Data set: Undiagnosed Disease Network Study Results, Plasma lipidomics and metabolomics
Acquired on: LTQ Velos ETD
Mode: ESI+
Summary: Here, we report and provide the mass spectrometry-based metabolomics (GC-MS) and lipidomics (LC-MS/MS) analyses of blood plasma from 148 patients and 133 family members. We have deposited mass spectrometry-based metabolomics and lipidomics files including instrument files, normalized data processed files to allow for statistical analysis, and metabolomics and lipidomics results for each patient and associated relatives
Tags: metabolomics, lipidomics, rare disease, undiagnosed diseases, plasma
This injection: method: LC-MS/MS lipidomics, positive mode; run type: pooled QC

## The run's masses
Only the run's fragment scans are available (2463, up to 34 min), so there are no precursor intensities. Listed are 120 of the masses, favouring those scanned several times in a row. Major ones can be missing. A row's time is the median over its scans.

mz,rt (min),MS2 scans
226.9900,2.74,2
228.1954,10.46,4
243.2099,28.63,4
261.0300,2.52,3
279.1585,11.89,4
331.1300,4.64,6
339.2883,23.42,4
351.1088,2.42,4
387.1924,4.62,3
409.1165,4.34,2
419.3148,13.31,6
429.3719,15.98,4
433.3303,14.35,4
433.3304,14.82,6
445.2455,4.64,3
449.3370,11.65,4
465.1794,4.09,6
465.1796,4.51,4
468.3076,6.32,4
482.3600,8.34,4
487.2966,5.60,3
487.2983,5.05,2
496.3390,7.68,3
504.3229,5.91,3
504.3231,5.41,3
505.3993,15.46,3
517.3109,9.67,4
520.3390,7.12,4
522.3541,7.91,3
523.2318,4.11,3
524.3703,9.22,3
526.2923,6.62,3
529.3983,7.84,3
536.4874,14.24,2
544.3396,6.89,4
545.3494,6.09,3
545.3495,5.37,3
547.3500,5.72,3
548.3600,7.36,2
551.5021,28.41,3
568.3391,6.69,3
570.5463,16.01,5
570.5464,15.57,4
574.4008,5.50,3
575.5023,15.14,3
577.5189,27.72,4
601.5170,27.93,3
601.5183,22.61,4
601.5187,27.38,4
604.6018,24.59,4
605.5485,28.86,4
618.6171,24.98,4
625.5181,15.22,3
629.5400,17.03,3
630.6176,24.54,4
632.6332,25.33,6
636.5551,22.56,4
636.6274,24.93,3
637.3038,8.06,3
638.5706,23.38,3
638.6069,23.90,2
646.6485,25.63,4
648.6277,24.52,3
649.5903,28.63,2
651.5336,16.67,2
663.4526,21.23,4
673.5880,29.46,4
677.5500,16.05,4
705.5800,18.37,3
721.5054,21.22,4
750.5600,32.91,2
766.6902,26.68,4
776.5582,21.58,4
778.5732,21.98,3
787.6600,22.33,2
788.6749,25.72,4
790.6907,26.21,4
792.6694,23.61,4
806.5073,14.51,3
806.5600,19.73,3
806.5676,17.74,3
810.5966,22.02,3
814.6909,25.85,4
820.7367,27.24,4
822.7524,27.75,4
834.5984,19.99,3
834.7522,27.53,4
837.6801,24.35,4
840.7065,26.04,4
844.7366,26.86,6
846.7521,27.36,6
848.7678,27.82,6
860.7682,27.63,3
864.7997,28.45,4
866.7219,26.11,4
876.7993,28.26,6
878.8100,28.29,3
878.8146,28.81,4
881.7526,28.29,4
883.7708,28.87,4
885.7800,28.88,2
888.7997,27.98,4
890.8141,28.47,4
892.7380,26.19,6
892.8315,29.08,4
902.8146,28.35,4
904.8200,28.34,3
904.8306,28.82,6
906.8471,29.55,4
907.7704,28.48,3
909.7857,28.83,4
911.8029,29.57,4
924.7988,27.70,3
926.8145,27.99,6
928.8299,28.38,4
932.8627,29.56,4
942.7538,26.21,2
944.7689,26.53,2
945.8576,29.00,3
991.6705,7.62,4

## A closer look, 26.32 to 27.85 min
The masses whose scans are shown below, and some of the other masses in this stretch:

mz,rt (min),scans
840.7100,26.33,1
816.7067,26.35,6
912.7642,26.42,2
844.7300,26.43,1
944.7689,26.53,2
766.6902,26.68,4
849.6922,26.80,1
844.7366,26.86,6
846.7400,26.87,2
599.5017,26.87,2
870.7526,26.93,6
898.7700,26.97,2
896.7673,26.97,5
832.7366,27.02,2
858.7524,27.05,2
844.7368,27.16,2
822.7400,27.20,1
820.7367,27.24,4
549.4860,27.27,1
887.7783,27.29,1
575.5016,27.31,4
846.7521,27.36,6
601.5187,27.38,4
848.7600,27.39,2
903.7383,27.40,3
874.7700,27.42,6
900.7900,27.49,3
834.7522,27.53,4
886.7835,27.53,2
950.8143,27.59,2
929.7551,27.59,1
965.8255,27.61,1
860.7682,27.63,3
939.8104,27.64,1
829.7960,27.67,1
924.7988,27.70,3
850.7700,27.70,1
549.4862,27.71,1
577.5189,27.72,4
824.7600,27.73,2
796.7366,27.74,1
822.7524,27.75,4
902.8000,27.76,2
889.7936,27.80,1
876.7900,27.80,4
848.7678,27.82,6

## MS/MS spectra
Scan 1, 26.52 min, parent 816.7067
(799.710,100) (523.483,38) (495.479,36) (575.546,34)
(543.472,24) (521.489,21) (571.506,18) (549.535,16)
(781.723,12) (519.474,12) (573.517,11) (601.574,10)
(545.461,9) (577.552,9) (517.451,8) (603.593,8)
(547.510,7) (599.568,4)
Ion formula probably C51H94NO6+.

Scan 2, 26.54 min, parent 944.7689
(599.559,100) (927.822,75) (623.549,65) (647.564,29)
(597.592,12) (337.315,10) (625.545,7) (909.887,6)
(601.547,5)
Ion formula probably C61H102NO6+. This scan alone may not settle the call.
Annotated peaks: 647.564: C44H73NO2+• | 599.559: C37H75O5+

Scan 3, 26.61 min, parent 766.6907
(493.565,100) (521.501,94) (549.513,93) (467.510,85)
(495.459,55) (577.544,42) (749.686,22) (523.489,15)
Ion formula probably C47H92NO6+.

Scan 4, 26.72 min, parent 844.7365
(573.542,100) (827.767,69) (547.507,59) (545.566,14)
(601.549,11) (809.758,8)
The ion is C53H98NO6+. This scan alone may not settle the call.

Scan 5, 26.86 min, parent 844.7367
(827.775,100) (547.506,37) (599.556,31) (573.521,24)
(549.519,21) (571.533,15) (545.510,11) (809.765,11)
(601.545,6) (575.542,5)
Ion formula probably C53H98NO6+.

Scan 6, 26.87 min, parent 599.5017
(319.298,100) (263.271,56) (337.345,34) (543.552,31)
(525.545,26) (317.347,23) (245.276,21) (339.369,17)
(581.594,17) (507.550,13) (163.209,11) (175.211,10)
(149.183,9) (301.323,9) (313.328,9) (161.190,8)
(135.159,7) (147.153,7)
Ion formula probably C39H67O4+.

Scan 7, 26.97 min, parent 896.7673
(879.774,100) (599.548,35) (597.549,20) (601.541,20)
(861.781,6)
Ion formula probably C57H102NO6+.

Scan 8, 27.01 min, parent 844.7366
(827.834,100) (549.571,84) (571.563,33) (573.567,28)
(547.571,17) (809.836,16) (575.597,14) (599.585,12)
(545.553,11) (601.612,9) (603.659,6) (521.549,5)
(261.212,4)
Ion formula probably C53H98NO6+.

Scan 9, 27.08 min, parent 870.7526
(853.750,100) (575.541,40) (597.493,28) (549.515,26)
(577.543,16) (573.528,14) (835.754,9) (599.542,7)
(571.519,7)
Ion formula probably C55H100NO6+.
Annotated peaks: 853.750: C55H99NO5+• | 575.541: C38H71O3+

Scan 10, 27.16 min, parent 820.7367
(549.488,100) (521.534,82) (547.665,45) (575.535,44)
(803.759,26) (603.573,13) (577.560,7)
Ion formula probably C51H98NO6+.

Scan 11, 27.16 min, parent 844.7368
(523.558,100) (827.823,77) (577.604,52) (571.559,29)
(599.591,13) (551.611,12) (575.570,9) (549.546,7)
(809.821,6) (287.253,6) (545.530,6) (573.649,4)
Ion formula probably C53H98NO6+.

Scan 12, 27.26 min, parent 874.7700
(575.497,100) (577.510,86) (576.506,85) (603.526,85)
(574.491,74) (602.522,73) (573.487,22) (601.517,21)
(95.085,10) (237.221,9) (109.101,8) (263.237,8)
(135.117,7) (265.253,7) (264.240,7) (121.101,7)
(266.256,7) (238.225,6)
By mass alone: 135.117 C10H15+, 121.101 C9H13+, 109.101 C8H13+, 95.085 C7H11+.

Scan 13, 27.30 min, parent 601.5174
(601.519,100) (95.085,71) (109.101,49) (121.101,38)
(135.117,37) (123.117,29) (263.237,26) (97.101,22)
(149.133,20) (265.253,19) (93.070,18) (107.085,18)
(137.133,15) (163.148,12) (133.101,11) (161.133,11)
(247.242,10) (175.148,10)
Ion formula probably C39H69O4+.
Annotated peaks: 601.519: C39H69O4+ precursor | 265.253: C18H33O+ | 263.237: C18H31O+ | 247.242: C18H31+ | 175.148: C13H19+ | 163.148: C12H19+ | 161.133: C12H17+ | 149.133: C11H17+ | 137.133: C10H17+ | 135.117: C10H15+ | 133.101: C10H13+ | 123.117: C9H15+ | 121.101: C9H13+ | 109.101: C8H13+ | 107.085: C8H11+ | 97.101: C7H13+ | 95.085: C7H11+ | 93.070: C7H9+

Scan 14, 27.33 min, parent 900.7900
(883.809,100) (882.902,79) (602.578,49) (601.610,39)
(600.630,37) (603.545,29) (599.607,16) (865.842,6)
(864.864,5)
Ion formula probably C57H104NO6+. What was isolated is the M+2 isotope of that ion.

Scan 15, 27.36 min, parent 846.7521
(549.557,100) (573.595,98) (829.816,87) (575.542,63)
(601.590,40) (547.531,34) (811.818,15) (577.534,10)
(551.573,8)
Ion formula probably C53H100NO6+.

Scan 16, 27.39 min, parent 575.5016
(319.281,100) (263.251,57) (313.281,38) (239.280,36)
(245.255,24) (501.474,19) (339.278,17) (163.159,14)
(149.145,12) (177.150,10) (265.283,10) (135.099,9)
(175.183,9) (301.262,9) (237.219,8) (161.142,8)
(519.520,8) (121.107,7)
The ion is C37H67O4+. This scan alone may not settle the call.

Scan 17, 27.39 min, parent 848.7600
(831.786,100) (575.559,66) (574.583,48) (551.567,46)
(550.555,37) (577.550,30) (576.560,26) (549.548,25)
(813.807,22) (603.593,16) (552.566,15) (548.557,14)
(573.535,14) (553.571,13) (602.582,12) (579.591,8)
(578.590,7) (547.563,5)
Ion formula probably C53H100NO6+. What was isolated is the M+2 isotope of that ion.

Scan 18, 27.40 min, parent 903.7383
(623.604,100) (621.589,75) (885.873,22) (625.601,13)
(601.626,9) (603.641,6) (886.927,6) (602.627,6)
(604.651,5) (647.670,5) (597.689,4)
The ion is C57H100NaO6+. This scan alone may not settle the call.

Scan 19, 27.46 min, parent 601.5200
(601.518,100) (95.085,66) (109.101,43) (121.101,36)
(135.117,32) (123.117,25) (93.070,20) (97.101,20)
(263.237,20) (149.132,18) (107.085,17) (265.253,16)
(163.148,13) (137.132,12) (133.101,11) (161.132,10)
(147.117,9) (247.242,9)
C39H69O4+; most likely C39H70O5 as [M+H-H2O]+. No structure assigned.
Annotated peaks: 601.518: C39H69O4+ precursor | 265.253: C18H33O+ | 263.237: C18H31O+ | 247.242: C18H31+ | 163.148: C12H19+ | 161.132: C12H17+ | 149.132: C11H17+ | 147.117: C11H15+ | 137.132: C10H17+ | 135.117: C10H15+ | 133.101: C10H13+ | 123.117: C9H15+ | 121.101: C9H13+ | 109.101: C8H13+ | 107.085: C8H11+ | 97.101: C7H13+ | 95.085: C7H11+ | 93.070: C7H9+

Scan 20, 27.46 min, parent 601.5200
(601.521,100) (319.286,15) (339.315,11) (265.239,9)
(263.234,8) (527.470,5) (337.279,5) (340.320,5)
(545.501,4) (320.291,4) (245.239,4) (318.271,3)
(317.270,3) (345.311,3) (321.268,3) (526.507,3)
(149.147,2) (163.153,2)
Ion formula probably C39H69O4+. This scan alone may not settle the call.

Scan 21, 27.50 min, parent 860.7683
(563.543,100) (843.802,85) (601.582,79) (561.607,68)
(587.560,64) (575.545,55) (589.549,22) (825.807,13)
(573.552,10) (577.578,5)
The ion is C54H102NO6+. This scan alone may not settle the call.

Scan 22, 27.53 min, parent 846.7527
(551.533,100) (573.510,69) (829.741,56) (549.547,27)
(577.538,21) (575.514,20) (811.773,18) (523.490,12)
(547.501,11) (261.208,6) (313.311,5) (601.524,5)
Ion formula probably C53H100NO6+.

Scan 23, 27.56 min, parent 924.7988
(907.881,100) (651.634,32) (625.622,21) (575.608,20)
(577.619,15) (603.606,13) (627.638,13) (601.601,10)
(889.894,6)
Ion formula probably C59H106NO6+.

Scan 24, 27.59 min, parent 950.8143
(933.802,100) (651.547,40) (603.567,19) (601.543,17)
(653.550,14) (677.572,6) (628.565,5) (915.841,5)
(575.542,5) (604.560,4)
Ion formula probably C61H108NO6+.

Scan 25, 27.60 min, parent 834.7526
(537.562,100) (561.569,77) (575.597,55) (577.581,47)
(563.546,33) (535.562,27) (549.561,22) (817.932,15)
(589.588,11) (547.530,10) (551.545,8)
Ion formula probably C52H100NO6+. This scan alone may not settle the call.

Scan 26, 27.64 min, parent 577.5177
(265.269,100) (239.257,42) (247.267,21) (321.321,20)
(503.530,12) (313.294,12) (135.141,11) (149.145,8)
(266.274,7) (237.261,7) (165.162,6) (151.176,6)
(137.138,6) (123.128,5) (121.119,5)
The ion is C37H69O4+. This scan alone may not settle the call.

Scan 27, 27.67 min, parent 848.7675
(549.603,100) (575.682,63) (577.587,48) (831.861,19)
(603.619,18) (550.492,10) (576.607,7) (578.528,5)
Ion formula probably C53H102NO6+.

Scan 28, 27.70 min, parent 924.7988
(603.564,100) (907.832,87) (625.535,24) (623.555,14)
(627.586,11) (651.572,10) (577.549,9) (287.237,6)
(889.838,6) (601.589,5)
Ion formula probably C59H106NO6+. This scan alone may not settle the call.

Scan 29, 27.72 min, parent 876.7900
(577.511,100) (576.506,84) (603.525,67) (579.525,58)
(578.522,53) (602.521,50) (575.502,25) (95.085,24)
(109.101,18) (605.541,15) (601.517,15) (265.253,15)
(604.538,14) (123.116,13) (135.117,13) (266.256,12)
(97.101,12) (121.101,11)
Ion formula probably C55H104NO6+. What was isolated is the M+2 isotope of that ion.

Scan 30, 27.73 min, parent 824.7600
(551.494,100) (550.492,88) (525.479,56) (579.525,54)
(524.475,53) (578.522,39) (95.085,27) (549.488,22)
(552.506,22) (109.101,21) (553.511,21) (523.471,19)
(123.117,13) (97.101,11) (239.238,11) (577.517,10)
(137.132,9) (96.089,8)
Ion formula probably C51H100NO6+. What was isolated is the M+2 isotope of that ion.

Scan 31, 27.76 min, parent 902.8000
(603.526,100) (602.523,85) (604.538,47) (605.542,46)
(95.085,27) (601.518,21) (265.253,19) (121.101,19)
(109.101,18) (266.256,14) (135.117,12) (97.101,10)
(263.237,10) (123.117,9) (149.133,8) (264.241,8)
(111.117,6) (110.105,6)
By mass alone: 149.133 C11H17+, 135.117 C10H15+, 123.117 C9H15+, 121.101 C9H13+, 111.117 C8H15+, 109.101 C8H13+, 97.101 C7H13+, 95.085 C7H11+.

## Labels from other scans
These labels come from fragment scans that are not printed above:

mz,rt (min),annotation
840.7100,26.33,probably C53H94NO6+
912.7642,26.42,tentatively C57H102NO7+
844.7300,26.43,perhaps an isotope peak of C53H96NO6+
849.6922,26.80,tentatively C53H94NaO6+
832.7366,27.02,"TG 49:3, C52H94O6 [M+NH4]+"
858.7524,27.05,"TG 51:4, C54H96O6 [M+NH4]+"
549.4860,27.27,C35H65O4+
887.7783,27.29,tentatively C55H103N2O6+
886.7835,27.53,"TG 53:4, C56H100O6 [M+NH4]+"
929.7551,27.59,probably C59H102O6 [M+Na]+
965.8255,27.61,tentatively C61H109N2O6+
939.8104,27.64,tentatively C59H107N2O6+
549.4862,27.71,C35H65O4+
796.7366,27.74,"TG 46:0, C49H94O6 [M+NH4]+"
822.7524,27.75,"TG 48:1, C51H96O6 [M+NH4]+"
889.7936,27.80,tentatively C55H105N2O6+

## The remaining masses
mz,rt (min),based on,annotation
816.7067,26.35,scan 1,tentatively C51H94NO6+
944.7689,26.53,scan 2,tentatively C61H102NO6+
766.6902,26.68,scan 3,tentatively C47H92NO6+
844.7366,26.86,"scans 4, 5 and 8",probably C53H98NO6+
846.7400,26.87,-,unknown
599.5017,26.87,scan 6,tentatively C39H67O4+
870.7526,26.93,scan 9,tentatively C55H100NO6+
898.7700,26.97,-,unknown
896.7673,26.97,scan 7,tentatively C57H102NO6+
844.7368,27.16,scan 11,tentatively C53H98NO6+
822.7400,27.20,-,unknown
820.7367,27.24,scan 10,tentatively C51H98NO6+
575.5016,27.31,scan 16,probably C37H67O4+
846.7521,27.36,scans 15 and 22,tentatively C53H100NO6+
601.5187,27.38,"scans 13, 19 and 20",probably C39H70O5 [M+H-H2O]+
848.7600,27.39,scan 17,perhaps an isotope peak of C53H100NO6+
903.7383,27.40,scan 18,probably C57H100NaO6+
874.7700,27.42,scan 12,unknown
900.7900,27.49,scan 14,perhaps an isotope peak of C57H104NO6+
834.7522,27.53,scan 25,tentatively C52H100NO6+
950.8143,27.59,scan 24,tentatively C61H108NO6+
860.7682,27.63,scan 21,probably C54H102NO6+
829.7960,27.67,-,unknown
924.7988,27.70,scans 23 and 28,tentatively C59H106NO6+
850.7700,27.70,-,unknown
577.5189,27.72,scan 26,probably C37H69O4+
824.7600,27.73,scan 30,perhaps an isotope peak of C51H100NO6+
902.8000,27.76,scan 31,unknown
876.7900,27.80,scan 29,perhaps an isotope peak of C55H104NO6+
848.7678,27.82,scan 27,tentatively C53H102NO6+